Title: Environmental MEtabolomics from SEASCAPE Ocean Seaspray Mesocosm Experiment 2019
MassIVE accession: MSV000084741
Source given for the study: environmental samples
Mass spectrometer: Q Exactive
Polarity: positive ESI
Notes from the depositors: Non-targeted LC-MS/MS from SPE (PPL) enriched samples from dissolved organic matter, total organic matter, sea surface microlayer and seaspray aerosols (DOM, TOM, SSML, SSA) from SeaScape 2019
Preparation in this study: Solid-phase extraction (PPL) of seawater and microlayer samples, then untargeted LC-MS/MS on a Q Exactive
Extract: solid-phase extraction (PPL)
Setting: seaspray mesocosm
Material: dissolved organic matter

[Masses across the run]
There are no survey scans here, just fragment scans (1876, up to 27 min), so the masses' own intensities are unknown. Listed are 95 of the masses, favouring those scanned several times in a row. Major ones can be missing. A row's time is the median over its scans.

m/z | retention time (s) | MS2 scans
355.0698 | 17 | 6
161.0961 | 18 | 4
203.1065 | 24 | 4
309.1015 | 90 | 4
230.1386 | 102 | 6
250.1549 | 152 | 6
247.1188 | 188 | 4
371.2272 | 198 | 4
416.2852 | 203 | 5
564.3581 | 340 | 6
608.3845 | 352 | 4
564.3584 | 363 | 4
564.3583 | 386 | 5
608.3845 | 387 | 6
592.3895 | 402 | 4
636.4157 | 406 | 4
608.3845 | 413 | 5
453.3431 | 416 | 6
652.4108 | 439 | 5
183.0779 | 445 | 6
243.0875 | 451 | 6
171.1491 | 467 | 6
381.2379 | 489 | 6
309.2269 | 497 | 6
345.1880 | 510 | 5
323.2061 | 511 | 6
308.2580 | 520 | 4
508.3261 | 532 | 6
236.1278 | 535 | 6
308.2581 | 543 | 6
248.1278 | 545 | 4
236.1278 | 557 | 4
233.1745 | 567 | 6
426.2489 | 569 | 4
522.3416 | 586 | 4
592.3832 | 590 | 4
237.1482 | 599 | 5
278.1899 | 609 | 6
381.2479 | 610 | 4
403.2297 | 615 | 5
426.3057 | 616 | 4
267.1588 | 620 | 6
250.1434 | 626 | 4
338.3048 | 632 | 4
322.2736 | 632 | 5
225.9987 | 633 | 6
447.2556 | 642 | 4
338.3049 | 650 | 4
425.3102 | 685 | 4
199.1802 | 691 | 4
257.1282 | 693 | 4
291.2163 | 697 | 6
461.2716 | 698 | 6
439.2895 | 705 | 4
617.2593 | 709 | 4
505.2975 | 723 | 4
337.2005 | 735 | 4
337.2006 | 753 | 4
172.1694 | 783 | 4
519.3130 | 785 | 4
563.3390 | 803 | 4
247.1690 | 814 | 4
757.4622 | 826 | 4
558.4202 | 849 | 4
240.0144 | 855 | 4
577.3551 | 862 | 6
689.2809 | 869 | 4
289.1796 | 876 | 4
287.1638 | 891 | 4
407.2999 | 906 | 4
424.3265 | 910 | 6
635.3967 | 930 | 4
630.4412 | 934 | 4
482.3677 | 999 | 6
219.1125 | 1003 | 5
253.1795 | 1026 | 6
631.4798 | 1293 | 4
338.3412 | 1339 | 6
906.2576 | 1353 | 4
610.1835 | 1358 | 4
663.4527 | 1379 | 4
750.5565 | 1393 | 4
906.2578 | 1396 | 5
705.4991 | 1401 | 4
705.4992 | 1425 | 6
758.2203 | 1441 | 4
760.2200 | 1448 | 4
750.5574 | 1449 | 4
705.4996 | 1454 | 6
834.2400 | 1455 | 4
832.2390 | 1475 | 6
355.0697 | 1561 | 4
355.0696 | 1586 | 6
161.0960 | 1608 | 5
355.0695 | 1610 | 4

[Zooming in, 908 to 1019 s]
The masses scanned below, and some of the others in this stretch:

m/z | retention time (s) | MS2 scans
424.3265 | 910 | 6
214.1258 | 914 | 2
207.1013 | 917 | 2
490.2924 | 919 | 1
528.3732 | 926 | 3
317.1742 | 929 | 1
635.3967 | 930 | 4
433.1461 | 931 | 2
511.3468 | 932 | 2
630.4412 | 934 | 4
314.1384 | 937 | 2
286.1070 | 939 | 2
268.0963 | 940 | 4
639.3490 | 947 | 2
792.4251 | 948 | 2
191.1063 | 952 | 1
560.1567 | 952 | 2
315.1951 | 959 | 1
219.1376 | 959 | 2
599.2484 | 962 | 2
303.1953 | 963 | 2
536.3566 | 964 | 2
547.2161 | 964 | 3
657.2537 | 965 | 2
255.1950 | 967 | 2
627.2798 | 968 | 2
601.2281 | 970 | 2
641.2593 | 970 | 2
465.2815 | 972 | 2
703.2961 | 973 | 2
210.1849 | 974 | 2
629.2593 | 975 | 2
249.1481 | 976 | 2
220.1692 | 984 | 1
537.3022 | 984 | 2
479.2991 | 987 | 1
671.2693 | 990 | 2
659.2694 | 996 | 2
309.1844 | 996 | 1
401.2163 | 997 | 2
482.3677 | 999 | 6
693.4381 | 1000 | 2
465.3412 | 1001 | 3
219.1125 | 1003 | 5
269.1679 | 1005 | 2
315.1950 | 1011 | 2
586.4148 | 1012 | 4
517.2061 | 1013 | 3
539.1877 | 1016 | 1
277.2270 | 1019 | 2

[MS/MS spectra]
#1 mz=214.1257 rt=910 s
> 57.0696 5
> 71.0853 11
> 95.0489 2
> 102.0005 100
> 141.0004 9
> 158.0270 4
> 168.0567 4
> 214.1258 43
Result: Ion formula C11H20NOS+; adduct and structure open. Estimated probability 1.00.
Peak assignments:
m/z 57.0696 C4H9+
m/z 71.0853 C5H11+
m/z 102.0005 C3H4NOS+
m/z 214.1258 C11H20NOS+ precursor

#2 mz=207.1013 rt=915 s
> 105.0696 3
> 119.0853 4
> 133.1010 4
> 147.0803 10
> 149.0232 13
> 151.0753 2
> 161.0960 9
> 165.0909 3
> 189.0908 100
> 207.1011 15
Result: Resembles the [M+H]+ spectrum of 1-acetyl-2,4-dimethoxybenzene (COc1ccc(C(C)=O)c(OC)c1, m/z 181.0859); the precursor differs by +C2H2. That gives C12H14O3 ([M+H]+). Likely change: C2H2 more (two carbons and a double bond). The formula is firmer than the structure.
Peak assignments:
m/z 105.0696 C8H9+
m/z 147.0803 C10H11O+
m/z 151.0753 C9H11O2+
m/z 161.0960 C11H13O+
m/z 165.0909 C10H13O2+
m/z 189.0908 C12H13O2+
m/z 207.1011 C12H15O3+ precursor

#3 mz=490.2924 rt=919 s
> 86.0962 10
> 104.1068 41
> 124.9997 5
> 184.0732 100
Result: Lipid: LPC 16:3 (C24H44NO7P, [M+H]+).
Peak assignments:
m/z 86.0962 C5H12N+
m/z 104.1068 C5H14NO+
m/z 124.9997 C2H6O4P+
m/z 184.0732 C5H15NO4P+

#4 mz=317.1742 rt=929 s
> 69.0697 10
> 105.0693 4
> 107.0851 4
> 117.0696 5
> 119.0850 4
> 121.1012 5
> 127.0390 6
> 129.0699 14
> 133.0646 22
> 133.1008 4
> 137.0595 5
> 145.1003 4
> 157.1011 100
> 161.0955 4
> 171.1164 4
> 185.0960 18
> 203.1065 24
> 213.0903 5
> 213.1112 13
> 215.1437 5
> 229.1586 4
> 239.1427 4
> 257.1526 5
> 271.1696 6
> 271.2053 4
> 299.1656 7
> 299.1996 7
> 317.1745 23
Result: C19H25O4+; most likely C19H24O4 as [M+H]+. No structure assigned. Estimated probability 0.82.
Peak assignments:
m/z 69.0697 C5H9+
m/z 117.0696 C9H9+
m/z 119.0850 C9H11+
m/z 121.1012 C9H13+
m/z 127.0390 C6H7O3+
m/z 129.0699 C10H9+
m/z 133.0646 C9H9O+
m/z 137.0595 C8H9O2+
m/z 157.1011 C12H13+
m/z 161.0955 C11H13O+
m/z 185.0960 C13H13O+
m/z 203.1065 C13H15O2+
m/z 213.0903 C14H13O2+
m/z 213.1112 C11H17O4+
m/z 215.1437 C15H19O+
m/z 257.1526 C17H21O2+
m/z 271.1696 C18H23O2+
m/z 317.1745 C19H25O4+ precursor

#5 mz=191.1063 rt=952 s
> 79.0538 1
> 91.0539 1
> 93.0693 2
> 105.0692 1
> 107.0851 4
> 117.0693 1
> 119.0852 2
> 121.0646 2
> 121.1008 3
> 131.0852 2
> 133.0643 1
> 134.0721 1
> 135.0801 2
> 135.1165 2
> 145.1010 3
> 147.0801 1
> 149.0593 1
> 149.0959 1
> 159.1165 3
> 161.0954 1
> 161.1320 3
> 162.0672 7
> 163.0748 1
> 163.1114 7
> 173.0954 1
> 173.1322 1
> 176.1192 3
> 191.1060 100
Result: Ion formula C12H15O2+; adduct and structure open. Estimated probability 1.00.
Peak assignments:
m/z 79.0538 C6H7+
m/z 91.0539 C7H7+
m/z 93.0693 C7H9+
m/z 105.0692 C8H9+
m/z 107.0851 C8H11+
m/z 117.0693 C9H9+
m/z 119.0852 C9H11+
m/z 121.0646 C8H9O+
m/z 121.1008 C9H13+
m/z 131.0852 C10H11+
m/z 133.0643 C9H9O+
m/z 134.0721 C9H10O+•
m/z 135.0801 C9H11O+
m/z 135.1165 C10H15+
m/z 145.1010 C11H13+
m/z 147.0801 C10H11O+
m/z 149.0593 C9H9O2+
m/z 149.0959 C10H13O+
m/z 161.0954 C11H13O+
m/z 162.0672 C10H10O2+•
m/z 163.0748 C10H11O2+
m/z 163.1114 C11H15O+
m/z 173.0954 C12H13O+
m/z 191.1060 C12H15O2+ precursor

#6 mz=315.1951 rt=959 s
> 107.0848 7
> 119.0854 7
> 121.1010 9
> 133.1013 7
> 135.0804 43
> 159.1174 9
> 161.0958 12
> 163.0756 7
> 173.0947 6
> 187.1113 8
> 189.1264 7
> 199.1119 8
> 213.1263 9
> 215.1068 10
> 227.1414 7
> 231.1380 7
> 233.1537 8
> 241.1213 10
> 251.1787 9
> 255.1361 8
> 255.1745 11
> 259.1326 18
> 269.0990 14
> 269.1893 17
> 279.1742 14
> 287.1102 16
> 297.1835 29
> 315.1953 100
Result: Ion formula C20H27O3+; adduct and structure open. Estimated probability 1.00.
Peak assignments:
m/z 107.0848 C8H11+
m/z 119.0854 C9H11+
m/z 121.1010 C9H13+
m/z 133.1013 C10H13+
m/z 135.0804 C9H11O+
m/z 159.1174 C12H15+
m/z 161.0958 C11H13O+
m/z 163.0756 C10H11O2+
m/z 187.1113 C13H15O+
m/z 189.1264 C13H17O+
m/z 199.1119 C14H15O+
m/z 213.1263 C15H17O+
m/z 215.1068 C14H15O2+
m/z 231.1380 C15H19O2+
m/z 233.1537 C15H21O2+
m/z 241.1213 C16H17O2+
m/z 251.1787 C19H23+
m/z 255.1745 C18H23O+
m/z 259.1326 C16H19O3+
m/z 269.1893 C19H25O+
m/z 279.1742 C20H23O+
m/z 297.1835 C20H25O2+
m/z 315.1953 C20H27O3+ precursor

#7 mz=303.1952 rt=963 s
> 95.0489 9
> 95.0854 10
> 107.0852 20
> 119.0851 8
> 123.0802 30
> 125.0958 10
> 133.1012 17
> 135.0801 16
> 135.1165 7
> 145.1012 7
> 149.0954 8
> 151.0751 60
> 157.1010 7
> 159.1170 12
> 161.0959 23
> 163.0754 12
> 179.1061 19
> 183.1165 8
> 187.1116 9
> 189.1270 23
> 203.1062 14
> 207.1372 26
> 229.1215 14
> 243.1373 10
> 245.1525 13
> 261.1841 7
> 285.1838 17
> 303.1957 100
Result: Ion formula C19H27O3+; adduct and structure open. Estimated probability 1.00.
Peak assignments:
m/z 95.0489 C6H7O+
m/z 95.0854 C7H11+
m/z 107.0852 C8H11+
m/z 119.0851 C9H11+
m/z 123.0802 C8H11O+
m/z 125.0958 C8H13O+
m/z 133.1012 C10H13+
m/z 135.0801 C9H11O+
m/z 135.1165 C10H15+
m/z 145.1012 C11H13+
m/z 149.0954 C10H13O+
m/z 151.0751 C9H11O2+
m/z 157.1010 C12H13+
m/z 159.1170 C12H15+
m/z 161.0959 C11H13O+
m/z 163.0754 C10H11O2+
m/z 179.1061 C11H15O2+
m/z 183.1165 C14H15+
m/z 187.1116 C13H15O+
m/z 189.1270 C13H17O+
m/z 203.1062 C13H15O2+
m/z 207.1372 C13H19O2+
m/z 229.1215 C15H17O2+
m/z 243.1373 C16H19O2+
m/z 245.1525 C16H21O2+
m/z 261.1841 C17H25O2+
m/z 285.1838 C19H25O2+
m/z 303.1957 C19H27O3+ precursor

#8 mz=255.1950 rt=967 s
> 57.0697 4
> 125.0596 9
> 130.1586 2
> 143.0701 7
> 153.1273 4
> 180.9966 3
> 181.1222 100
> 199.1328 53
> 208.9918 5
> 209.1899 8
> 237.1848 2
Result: Ion formula C15H27O3+; adduct and structure open. Estimated probability 1.00.
Peak assignments:
m/z 125.0596 C7H9O2+
m/z 143.0701 C7H11O3+
m/z 153.1273 C10H17O+
m/z 181.1222 C11H17O2+
m/z 199.1328 C11H19O3+
m/z 209.1899 C14H25O+

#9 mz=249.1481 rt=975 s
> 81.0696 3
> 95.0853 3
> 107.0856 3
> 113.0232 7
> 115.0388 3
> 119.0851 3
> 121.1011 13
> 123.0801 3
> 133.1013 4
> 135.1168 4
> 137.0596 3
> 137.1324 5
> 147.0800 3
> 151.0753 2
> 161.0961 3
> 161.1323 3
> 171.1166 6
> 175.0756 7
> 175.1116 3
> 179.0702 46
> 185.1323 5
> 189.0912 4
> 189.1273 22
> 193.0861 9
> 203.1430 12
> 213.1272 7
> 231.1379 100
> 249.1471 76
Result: C15H21O3+; most likely C15H20O3 as [M+H]+. No structure assigned. Estimated probability 0.77.
Peak assignments:
m/z 113.0232 C5H5O3+
m/z 121.1011 C9H13+
m/z 133.1013 C10H13+
m/z 137.1324 C10H17+
m/z 171.1166 C13H15+
m/z 175.0756 C11H11O2+
m/z 179.0702 C10H11O3+
m/z 185.1323 C14H17+
m/z 189.0912 C12H13O2+
m/z 189.1273 C13H17O+
m/z 193.0861 C11H13O3+
m/z 203.1430 C14H19O+
m/z 213.1272 C15H17O+
m/z 231.1379 C15H19O2+
m/z 249.1471 C15H21O3+ precursor

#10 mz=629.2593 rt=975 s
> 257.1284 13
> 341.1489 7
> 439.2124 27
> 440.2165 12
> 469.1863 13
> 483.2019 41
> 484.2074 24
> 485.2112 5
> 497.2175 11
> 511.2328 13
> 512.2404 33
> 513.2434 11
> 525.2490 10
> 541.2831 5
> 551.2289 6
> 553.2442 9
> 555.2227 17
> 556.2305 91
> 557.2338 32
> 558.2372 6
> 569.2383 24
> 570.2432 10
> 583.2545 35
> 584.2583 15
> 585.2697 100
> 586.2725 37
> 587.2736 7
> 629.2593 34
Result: C34H37N4O8+; most likely C34H36N4O8 as [M+H]+. No structure assigned. Estimated probability 0.98. Class: Tetrapyrroles and derivatives.
Peak assignments:
m/z 257.1284 C15H17N2O2+
m/z 341.1489 C19H21N2O4+
m/z 439.2124 C27H27N4O2+
m/z 483.2019 C28H27N4O4+
m/z 484.2074 C25H30N3O7+
m/z 497.2175 C29H29N4O4+
m/z 551.2289 C32H31N4O5+
m/z 553.2442 C32H33N4O5+
m/z 555.2227 C31H31N4O6+
m/z 569.2383 C32H33N4O6+
m/z 583.2545 C33H35N4O6+
m/z 585.2697 C33H37N4O6+
m/z 629.2593 C34H37N4O8+ precursor

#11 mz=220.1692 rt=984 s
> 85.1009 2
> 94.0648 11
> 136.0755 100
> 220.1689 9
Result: C14H22NO+; most likely C14H21NO as [M+H]+. No structure assigned. Estimated probability 0.98.
Peak assignments:
m/z 94.0648 C6H8N+
m/z 136.0755 C8H10NO+
m/z 220.1689 C14H22NO+ precursor

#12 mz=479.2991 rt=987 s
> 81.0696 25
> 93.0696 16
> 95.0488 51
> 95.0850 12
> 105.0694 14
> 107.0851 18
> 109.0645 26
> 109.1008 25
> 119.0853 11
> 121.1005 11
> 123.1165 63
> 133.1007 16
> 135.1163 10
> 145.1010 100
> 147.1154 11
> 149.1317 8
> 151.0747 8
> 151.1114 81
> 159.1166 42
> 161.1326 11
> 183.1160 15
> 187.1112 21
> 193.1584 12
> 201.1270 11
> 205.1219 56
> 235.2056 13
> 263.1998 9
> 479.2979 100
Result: Ion formula C27H43O7+; adduct and structure open. Estimated probability 0.98.
Peak assignments:
m/z 81.0696 C6H9+
m/z 93.0696 C7H9+
m/z 95.0488 C6H7O+
m/z 95.0850 C7H11+
m/z 105.0694 C8H9+
m/z 107.0851 C8H11+
m/z 109.0645 C7H9O+
m/z 109.1008 C8H13+
m/z 119.0853 C9H11+
m/z 121.1005 C9H13+
m/z 123.1165 C9H15+
m/z 133.1007 C10H13+
m/z 135.1163 C10H15+
m/z 145.1010 C11H13+
m/z 149.1317 C11H17+
m/z 151.0747 C9H11O2+
m/z 151.1114 C10H15O+
m/z 159.1166 C12H15+
m/z 161.1326 C12H17+
m/z 183.1160 C14H15+
m/z 187.1112 C13H15O+
m/z 193.1584 C13H21O+
m/z 201.1270 C14H17O+
m/z 205.1219 C13H17O2+
m/z 235.2056 C16H27O+
m/z 263.1998 C17H27O2+
m/z 479.2979 C27H43O7+ precursor

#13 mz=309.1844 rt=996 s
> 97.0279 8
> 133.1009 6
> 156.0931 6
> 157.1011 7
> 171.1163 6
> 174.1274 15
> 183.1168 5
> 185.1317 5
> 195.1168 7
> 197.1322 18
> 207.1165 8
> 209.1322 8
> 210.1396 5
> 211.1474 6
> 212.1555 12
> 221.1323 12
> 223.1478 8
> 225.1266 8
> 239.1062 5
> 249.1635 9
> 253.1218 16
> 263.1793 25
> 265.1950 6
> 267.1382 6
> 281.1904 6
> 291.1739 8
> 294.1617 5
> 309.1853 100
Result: Ion formula C21H25O2+; adduct and structure open. Estimated probability 0.99.
Peak assignments:
m/z 97.0279 C5H5O2+
m/z 133.1009 C10H13+
m/z 156.0931 C12H12+•
m/z 157.1011 C12H13+
m/z 171.1163 C13H15+
m/z 183.1168 C14H15+
m/z 185.1317 C14H17+
m/z 195.1168 C15H15+
m/z 197.1322 C15H17+
m/z 207.1165 C16H15+
m/z 209.1322 C16H17+
m/z 210.1396 C16H18+•
m/z 211.1474 C16H19+
m/z 212.1555 C16H20+•
m/z 221.1323 C17H17+
m/z 223.1478 C17H19+
m/z 225.1266 C16H17O+
m/z 239.1062 C16H15O2+
m/z 249.1635 C19H21+
m/z 253.1218 C17H17O2+
m/z 263.1793 C20H23+
m/z 265.1950 C20H25+
m/z 267.1382 C18H19O2+
m/z 281.1904 C20H25O+
m/z 291.1739 C21H23O+
m/z 294.1617 C20H22O2+•
m/z 309.1853 C21H25O2+ precursor

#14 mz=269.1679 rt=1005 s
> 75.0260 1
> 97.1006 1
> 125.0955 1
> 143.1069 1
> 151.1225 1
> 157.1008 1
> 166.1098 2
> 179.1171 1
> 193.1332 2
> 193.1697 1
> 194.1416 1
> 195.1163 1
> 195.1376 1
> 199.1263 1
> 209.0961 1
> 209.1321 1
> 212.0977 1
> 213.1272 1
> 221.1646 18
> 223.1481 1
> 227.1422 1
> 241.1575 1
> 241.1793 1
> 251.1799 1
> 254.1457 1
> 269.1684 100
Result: Ion formula probably C14H25N2OS+. Estimated probability 0.51.
Peak assignments:
m/z 75.0260 C3H7S+
m/z 97.1006 C7H13+
m/z 125.0955 C8H13O+
m/z 151.1225 C9H15N2+
m/z 193.1332 C11H17N2O+
m/z 193.1697 C12H21N2+
m/z 199.1263 C10H19N2S+
m/z 221.1646 C13H21N2O+
m/z 269.1684 C14H25N2OS+ precursor

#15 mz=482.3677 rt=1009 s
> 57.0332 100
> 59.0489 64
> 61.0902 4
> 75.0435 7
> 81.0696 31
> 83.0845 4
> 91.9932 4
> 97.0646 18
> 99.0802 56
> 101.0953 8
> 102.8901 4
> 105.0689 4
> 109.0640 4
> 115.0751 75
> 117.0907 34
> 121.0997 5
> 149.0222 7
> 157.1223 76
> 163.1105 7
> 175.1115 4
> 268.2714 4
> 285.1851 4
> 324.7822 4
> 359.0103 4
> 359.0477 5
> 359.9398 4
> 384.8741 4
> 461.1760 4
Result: C24H52NO8+; most likely C24H48O8 as [M+NH4]+. No structure assigned. Estimated probability 0.88.
Candidates for C24H48O8 [M+NH4]+, with the chance of each:
0.22 C=CCOCC(C)OCC(C)OCC(C)OCC(C)OCC(C)OCC(C)OCC(C)O (in silico)
0.78 something else
Peak assignments:
m/z 57.0332 C3H5O+
m/z 59.0489 C3H7O+
m/z 75.0435 C3H7O2+
m/z 81.0696 C6H9+
m/z 83.0845 C6H11+
m/z 97.0646 C6H9O+
m/z 99.0802 C6H11O+
m/z 101.0953 C6H13O+
m/z 105.0689 C8H9+
m/z 115.0751 C6H11O2+
m/z 117.0907 C6H13O2+
m/z 149.0222 C8H5O3+
m/z 157.1223 C9H17O2+
m/z 163.1105 C11H15O+

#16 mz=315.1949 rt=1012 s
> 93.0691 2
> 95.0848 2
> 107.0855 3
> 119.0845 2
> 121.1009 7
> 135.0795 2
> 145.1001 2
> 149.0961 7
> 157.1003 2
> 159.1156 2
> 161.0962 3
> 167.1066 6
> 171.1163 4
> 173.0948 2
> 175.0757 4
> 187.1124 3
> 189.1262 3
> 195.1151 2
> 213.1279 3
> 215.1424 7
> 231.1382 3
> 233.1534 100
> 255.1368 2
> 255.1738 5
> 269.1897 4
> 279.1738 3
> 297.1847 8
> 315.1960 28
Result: Ion formula C20H27O3+; adduct and structure open. Estimated probability 1.00.
Peak assignments:
m/z 121.1009 C9H13+
m/z 149.0961 C10H13O+
m/z 167.1066 C10H15O2+
m/z 215.1424 C15H19O+
m/z 233.1534 C15H21O2+
m/z 255.1738 C18H23O+
m/z 269.1897 C19H25O+
m/z 297.1847 C20H25O2+
m/z 315.1960 C20H27O3+ precursor

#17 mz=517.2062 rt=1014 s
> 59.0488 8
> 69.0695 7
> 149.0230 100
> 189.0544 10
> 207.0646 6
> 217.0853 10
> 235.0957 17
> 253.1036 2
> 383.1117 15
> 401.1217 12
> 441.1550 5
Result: C27H33O10+; most likely C27H32O10 as [M+H]+. No structure assigned. Estimated probability 0.73.
Peak assignments:
m/z 59.0488 C3H7O+
m/z 69.0695 C5H9+
m/z 149.0230 C8H5O3+
m/z 189.0544 C11H9O3+
m/z 207.0646 C11H11O4+
m/z 217.0853 C13H13O3+
m/z 235.0957 C13H15O4+
m/z 383.1117 C21H19O7+
m/z 401.1217 C21H21O8+
m/z 441.1550 C24H25O8+

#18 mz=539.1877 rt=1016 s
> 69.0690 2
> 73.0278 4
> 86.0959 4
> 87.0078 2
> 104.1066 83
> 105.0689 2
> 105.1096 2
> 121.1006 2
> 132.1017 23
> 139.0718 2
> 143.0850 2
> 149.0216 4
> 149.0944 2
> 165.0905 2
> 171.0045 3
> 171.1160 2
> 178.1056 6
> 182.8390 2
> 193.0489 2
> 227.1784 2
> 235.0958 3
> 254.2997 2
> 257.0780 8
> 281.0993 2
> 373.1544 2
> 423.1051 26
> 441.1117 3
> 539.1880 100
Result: Comes out with scan 17, and the two masses fit one molecule, C27H32O10, as [M+H]+ there and [M+Na]+ here. So this ion is probably C27H32NaO10+.

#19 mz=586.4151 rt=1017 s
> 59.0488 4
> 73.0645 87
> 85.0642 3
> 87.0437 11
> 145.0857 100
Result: C28H60NO11+; most likely C28H56O11 as [M+NH4]+. No structure assigned. Estimated probability 0.77.
Peak assignments:
m/z 59.0488 C3H7O+
m/z 73.0645 C4H9O+
m/z 87.0437 C4H7O2+
m/z 145.0857 C7H13O3+

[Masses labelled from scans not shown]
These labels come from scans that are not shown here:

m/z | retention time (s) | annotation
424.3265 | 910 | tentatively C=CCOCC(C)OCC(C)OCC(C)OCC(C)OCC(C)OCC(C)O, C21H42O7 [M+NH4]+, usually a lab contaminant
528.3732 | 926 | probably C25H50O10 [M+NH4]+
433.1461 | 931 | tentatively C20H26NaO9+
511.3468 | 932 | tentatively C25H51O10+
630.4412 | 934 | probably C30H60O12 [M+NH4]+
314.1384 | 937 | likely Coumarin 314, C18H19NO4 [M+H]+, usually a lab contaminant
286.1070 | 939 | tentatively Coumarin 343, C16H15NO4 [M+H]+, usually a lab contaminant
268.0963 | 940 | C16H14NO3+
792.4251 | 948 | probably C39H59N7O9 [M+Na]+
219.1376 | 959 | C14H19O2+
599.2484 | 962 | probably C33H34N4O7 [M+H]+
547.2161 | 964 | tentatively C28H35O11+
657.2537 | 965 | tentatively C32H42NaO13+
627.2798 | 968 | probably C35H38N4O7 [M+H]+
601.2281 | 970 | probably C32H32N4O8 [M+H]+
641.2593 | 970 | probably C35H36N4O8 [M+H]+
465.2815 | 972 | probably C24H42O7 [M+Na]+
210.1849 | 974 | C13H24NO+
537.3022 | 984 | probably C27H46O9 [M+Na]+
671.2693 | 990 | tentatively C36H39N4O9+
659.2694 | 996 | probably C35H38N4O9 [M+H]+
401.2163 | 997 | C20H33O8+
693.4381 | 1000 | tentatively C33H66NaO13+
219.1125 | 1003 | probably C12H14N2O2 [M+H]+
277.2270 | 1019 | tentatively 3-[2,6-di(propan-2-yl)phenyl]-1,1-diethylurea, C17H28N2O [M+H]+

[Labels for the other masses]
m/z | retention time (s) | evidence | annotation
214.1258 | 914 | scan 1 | C11H20NOS+
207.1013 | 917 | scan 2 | probably C12H14O3 [M+H]+
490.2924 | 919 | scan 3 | LPC 16:3, C24H44NO7P [M+H]+
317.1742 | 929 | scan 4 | probably C19H24O4 [M+H]+
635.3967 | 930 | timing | probably [M+Na]+ of the molecule that gives 630.4412 (C30H60O12)
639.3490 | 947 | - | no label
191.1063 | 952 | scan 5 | C12H15O2+
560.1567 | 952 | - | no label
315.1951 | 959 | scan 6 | C20H27O3+
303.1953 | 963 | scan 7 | C19H27O3+
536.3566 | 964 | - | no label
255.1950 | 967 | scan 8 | C15H27O3+
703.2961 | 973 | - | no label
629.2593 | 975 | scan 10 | probably C34H36N4O8 [M+H]+
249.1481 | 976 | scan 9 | probably C15H20O3 [M+H]+
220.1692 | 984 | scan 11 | probably C14H21NO [M+H]+
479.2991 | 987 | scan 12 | C27H43O7+
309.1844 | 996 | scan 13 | C21H25O2+
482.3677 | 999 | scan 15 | probably C24H48O8 [M+NH4]+
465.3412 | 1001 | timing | probably [M+H]+ of the molecule that gives 482.3677 (C24H48O8)
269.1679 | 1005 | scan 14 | tentatively C14H25N2OS+
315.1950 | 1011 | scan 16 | C20H27O3+
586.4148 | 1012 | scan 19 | probably C28H56O11 [M+NH4]+
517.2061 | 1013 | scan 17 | probably C27H32O10 [M+H]+
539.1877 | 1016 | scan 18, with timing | probably [M+Na]+ of the molecule that gives 517.2061 (C27H32O10)

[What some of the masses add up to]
- At 934 s, 2 masses probably come from one molecule, C30H60O12: 630.4412 [M+NH4]+ and 635.3967 [M+Na]+.
- At 999 s, 2 masses probably come from one molecule, C24H48O8: 482.3677 [M+NH4]+ and 465.3412 [M+H]+.
- At 1013 s, 2 masses probably come from one molecule, C27H32O10: 517.2061 [M+H]+ and 539.1877 [M+Na]+.